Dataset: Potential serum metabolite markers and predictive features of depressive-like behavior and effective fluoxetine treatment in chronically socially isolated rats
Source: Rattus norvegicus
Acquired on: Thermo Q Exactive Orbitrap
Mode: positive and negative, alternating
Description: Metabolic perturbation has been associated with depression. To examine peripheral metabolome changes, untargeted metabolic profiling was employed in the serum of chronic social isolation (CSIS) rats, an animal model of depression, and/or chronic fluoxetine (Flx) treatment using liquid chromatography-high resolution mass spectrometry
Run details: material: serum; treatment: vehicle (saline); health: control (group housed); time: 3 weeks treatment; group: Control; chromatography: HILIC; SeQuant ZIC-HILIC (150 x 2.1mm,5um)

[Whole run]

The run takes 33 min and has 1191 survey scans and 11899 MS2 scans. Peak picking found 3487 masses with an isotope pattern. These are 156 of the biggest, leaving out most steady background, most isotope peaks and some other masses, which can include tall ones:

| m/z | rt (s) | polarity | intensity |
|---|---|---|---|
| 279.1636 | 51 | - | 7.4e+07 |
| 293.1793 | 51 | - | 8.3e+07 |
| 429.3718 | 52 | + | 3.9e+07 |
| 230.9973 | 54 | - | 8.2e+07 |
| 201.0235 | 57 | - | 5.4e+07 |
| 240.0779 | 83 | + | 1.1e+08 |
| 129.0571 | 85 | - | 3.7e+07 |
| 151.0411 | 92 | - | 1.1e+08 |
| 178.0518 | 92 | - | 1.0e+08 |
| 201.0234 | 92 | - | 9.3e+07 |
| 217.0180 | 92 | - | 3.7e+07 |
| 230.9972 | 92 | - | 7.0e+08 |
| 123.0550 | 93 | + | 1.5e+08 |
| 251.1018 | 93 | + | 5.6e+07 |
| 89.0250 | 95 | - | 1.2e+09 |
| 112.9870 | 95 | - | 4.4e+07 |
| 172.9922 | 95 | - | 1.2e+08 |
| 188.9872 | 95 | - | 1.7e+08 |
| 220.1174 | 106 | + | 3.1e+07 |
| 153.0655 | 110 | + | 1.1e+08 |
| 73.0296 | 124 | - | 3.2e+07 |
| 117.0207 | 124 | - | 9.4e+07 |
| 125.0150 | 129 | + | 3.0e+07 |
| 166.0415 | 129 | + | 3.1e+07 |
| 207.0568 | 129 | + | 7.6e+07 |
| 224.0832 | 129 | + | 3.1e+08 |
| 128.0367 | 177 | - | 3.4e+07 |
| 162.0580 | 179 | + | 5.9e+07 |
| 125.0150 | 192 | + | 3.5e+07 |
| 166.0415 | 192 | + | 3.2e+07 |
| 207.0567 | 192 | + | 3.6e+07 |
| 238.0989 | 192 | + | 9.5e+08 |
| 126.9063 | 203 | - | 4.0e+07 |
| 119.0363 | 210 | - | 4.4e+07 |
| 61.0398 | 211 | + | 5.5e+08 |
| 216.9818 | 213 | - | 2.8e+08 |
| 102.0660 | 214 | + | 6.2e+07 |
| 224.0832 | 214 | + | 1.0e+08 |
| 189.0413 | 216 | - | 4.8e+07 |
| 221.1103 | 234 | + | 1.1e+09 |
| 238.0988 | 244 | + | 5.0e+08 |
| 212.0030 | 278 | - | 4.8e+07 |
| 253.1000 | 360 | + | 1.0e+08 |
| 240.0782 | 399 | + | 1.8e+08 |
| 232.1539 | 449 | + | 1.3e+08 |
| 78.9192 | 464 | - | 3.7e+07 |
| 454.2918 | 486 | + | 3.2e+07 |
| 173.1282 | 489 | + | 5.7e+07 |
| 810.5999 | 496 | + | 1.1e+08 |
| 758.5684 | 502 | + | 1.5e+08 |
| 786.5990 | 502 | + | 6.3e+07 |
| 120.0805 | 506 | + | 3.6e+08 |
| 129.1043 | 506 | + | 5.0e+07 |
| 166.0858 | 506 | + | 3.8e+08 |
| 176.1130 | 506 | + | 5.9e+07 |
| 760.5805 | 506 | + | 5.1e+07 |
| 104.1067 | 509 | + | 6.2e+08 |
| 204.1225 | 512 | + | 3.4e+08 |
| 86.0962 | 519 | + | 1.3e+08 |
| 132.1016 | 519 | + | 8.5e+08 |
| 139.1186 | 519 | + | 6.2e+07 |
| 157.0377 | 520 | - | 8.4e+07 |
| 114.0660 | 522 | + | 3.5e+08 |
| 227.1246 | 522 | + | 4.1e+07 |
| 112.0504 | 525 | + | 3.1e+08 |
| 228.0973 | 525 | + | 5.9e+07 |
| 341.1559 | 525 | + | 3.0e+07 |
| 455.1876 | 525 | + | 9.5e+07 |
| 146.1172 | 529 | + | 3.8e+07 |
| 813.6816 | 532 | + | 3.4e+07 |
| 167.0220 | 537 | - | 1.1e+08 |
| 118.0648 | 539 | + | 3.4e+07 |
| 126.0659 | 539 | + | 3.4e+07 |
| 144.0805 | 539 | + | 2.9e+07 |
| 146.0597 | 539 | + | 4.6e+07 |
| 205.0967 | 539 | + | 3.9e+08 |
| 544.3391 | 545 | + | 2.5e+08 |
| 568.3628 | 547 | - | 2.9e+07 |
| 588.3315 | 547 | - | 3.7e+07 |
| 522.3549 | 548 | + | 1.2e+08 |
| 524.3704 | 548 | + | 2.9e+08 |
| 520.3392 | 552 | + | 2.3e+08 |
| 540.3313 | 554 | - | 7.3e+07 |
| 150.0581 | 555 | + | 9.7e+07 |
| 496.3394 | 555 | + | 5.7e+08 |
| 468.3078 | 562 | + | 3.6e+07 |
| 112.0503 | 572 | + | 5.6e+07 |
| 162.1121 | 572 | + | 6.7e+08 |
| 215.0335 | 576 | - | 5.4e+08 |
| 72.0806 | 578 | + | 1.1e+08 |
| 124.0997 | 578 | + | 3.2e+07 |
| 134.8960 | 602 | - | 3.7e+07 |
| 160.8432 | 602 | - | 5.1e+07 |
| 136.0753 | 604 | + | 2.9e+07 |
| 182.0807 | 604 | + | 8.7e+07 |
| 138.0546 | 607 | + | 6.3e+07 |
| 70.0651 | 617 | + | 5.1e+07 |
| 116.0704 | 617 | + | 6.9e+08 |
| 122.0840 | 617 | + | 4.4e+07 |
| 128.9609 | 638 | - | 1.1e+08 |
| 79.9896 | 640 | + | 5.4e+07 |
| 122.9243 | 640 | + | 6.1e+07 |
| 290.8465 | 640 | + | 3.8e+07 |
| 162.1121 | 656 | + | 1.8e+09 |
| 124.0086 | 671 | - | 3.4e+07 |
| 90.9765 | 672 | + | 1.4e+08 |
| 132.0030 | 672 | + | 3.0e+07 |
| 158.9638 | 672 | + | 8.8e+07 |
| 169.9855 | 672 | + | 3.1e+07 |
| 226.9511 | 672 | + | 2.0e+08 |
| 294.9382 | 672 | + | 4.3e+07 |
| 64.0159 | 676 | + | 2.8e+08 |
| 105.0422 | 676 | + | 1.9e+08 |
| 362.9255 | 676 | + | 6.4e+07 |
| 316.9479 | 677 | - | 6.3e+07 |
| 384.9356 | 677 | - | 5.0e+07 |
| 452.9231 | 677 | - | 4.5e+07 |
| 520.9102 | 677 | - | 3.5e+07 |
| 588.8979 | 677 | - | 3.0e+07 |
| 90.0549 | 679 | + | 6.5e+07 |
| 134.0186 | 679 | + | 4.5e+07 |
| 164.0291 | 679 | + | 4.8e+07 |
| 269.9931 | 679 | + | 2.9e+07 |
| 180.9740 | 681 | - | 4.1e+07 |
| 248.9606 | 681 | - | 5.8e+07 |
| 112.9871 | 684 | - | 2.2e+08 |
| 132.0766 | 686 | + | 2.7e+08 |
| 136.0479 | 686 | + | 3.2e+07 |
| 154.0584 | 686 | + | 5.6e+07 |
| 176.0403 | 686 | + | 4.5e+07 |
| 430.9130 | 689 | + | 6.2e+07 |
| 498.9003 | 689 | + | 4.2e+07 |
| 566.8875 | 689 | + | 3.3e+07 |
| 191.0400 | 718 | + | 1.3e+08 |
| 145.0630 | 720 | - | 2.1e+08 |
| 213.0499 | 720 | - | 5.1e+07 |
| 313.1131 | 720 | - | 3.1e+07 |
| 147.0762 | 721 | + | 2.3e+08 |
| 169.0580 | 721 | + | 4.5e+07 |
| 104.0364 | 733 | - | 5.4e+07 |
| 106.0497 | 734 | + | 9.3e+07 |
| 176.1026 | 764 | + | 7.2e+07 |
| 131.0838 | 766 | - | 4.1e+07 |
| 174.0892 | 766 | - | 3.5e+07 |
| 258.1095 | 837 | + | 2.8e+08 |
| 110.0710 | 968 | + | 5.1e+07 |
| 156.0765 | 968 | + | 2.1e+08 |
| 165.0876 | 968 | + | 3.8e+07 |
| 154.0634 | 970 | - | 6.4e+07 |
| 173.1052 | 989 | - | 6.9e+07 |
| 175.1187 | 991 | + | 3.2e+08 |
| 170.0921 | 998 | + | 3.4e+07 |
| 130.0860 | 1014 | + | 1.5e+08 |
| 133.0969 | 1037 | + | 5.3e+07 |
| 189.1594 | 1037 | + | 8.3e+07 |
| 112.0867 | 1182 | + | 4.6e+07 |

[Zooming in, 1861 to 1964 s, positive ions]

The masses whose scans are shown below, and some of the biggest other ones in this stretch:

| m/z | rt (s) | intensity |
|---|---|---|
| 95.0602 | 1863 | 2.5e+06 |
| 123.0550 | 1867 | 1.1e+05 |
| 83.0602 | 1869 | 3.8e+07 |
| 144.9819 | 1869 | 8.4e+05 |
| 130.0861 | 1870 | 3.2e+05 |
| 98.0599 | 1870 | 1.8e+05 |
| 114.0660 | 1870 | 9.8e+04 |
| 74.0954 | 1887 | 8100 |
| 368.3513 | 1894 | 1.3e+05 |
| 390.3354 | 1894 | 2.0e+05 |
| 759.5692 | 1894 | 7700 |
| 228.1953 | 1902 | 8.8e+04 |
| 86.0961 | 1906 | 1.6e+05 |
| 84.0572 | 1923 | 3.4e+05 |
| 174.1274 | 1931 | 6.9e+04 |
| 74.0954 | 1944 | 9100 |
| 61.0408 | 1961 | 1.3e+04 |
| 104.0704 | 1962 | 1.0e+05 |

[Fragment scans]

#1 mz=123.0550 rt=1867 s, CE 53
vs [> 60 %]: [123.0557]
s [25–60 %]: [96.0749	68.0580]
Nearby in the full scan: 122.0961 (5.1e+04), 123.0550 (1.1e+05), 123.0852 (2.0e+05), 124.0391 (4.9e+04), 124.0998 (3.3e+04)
Ion formula probably C6H7N2O+. This scan alone may not settle the call. The spectrum may be mixed.

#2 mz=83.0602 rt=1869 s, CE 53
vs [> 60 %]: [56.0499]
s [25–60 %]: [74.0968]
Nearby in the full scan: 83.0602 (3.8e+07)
C4H7N2+; most likely C4H6N2 as [M+H]+. No structure assigned.
Assigned peaks:
  56.0499: C3H6N+
Chance of each structure for C4H6N2 [M+H]+:
  Fomepizole, Cc1cn[nH]c1: 21%
  4-methylimidazole, Cc1cnc[nH]1: 7%
  none of these: 72%

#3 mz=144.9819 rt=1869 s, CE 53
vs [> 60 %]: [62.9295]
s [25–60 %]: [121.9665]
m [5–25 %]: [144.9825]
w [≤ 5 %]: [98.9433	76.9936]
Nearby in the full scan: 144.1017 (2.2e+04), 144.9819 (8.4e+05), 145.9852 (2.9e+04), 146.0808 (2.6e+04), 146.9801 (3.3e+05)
Likely inorganic or metal-containing ion.

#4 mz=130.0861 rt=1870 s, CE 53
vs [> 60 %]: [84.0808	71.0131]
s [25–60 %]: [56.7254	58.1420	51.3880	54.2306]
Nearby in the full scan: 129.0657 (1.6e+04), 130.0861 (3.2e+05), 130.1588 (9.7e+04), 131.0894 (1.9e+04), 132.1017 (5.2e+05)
C6H12NO2+; most likely C6H11NO2 as [M+H]+. No structure assigned. This scan alone may not settle the call.
Assigned peaks:
  71.0131: C3H3O2+
  84.0808: C5H10N+
Chance of each structure for C6H11NO2 [M+H]+:
  cyclopropylalanine, CC(NC1CC1)C(=O)O: 24%
  2-(prop-1-en-2-ylamino)propanoic acid, C=C(C)NC(C)C(=O)O: 4%
  none of these: 72%

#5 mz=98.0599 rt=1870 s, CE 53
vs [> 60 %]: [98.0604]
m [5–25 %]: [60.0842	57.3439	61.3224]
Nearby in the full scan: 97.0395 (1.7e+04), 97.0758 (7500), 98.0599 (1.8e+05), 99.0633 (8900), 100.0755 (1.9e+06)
The ion is C5H8NO+. This scan alone may not settle the call.

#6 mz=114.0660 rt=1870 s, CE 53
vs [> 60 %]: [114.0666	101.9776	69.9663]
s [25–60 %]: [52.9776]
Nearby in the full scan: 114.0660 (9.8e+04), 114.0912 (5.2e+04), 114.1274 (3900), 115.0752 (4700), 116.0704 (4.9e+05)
The ion is C4H8N3O+. This scan alone may not settle the call.

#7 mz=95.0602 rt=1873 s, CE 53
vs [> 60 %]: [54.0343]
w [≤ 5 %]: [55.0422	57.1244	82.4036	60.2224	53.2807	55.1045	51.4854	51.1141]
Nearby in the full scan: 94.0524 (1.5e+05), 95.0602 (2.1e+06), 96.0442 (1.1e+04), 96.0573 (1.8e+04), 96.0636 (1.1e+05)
The ion is C5H7N2+.
Assigned peaks:
  54.0343: C3H4N+

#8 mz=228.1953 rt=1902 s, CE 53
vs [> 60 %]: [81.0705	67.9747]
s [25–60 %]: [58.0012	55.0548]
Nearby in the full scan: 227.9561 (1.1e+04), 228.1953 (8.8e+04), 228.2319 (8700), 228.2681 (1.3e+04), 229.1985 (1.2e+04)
The ion is C13H26NO2+.
Assigned peaks:
  55.0548: C4H7+
  81.0705: C6H9+

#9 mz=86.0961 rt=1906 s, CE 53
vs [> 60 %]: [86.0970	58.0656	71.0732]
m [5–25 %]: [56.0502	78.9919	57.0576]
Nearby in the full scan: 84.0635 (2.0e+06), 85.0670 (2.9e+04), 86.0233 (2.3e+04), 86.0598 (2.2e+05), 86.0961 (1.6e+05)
C5H12N+; most likely C5H11N as [M+H]+. No structure assigned. The spectrum may be mixed.
Assigned peaks:
  56.0502: C3H6N+
  58.0656: C3H8N+
  86.0970: C5H12N+ (precursor)
Chance of each structure:
  N,N-dimethylcyclopropanamine, CN(C)C1CC1 as [M+H]+: 12%
  1-(dimethylamino)propan-2-ol, CC(O)CN(C)C as [M+H-H2O]+: 3%
  none of these: 85%

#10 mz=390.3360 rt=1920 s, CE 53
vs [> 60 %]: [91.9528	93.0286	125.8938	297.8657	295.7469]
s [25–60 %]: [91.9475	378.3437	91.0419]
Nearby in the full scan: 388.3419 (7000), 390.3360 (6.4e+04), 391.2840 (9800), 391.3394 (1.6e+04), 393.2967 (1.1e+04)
Ion formula probably C25H44NO2+. This scan alone may not settle the call. Some main peaks are unassigned, so the spectrum may be mixed.

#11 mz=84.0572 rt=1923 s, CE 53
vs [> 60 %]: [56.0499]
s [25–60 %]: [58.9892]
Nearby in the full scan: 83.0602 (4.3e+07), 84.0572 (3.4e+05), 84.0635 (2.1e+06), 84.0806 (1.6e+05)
Ion formula probably C3H6N3+. The spectrum may be mixed.

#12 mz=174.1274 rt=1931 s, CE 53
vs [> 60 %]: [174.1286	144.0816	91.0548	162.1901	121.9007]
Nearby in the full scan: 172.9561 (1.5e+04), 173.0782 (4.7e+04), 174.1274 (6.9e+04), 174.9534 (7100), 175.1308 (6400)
The ion is C12H16N+.
Assigned peaks:
  91.0548: C7H7+
  144.0816: C10H10N+
  174.1286: C12H16N+ (precursor)
Chance of each structure for C12H15N [M+H]+:
  3,5,5-trimethyl-1H-cyclohepta[b]pyrrole, Cc1c[nH]c2c1=CC(C)(C)C=CC=2: 25%
  C#CCNC(C)Cc1ccccc1: 13%
  10,11-dimethyl-4-azatricyclo[7.1.1.03,7]undeca-2,5,7-triene, CC1C2C=c3cc[nH]c3=CC1C2C: 3%
  none of these: 59%

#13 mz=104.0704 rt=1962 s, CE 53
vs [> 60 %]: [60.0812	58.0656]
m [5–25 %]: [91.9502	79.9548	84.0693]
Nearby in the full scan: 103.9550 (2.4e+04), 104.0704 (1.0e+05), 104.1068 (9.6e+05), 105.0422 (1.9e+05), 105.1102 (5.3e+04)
C4H10NO2+; most likely C4H9NO2 as [M+H]+. No structure assigned.
Assigned peaks:
  58.0656: C3H8N+
  60.0812: C3H10N+
Chance of each structure for C4H9NO2 [M+H]+:
  N-Ethylglycine, CCNCC(=O)O: 33%
  Dimethylglycine, CN(C)CC(=O)O: 10%
  2-aminobutyric acid, CCC(N)C(=O)O: 6%
  Methyl L-alaninate, COC(=O)C(C)N: 5%
  none of these: 46%

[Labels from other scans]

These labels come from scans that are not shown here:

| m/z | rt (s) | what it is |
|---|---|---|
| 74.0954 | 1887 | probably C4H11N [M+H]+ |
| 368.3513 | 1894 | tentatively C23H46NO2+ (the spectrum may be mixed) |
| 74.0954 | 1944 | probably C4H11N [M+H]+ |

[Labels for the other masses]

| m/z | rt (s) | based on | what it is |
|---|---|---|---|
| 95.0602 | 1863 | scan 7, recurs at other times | C5H7N2+ (perhaps background, or a peak's tail) |
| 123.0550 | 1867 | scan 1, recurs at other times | tentatively C6H7N2O+ (the spectrum may be mixed) (perhaps background, or a peak's tail) |
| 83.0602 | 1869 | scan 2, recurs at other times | probably C4H6N2 [M+H]+ (perhaps background, or a peak's tail) |
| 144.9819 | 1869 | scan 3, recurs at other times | probably an inorganic or metal-containing ion (perhaps background, or a peak's tail) |
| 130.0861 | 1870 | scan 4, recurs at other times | probably C6H11NO2 [M+H]+ (perhaps background, or a peak's tail) |
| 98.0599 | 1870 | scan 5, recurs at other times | probably C5H8NO+ (perhaps background, or a peak's tail) |
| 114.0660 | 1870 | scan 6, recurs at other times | probably C4H8N3O+ (perhaps background, or a peak's tail) |
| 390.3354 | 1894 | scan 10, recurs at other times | tentatively C25H44NO2+ (the spectrum may be mixed) (perhaps background, or a peak's tail) |
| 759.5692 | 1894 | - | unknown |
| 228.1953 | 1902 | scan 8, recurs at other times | C13H26NO2+ (perhaps background, or a peak's tail) |
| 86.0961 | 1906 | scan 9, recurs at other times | probably C5H11N [M+H]+ (the spectrum may be mixed) (perhaps background, or a peak's tail) |
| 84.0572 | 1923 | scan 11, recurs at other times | tentatively C3H6N3+ (the spectrum may be mixed) (perhaps background, or a peak's tail) |
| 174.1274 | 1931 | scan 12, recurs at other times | C12H16N+ (perhaps background, or a peak's tail) |
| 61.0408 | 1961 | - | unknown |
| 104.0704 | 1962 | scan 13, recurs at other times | probably C4H9NO2 [M+H]+ (perhaps background, or a peak's tail) |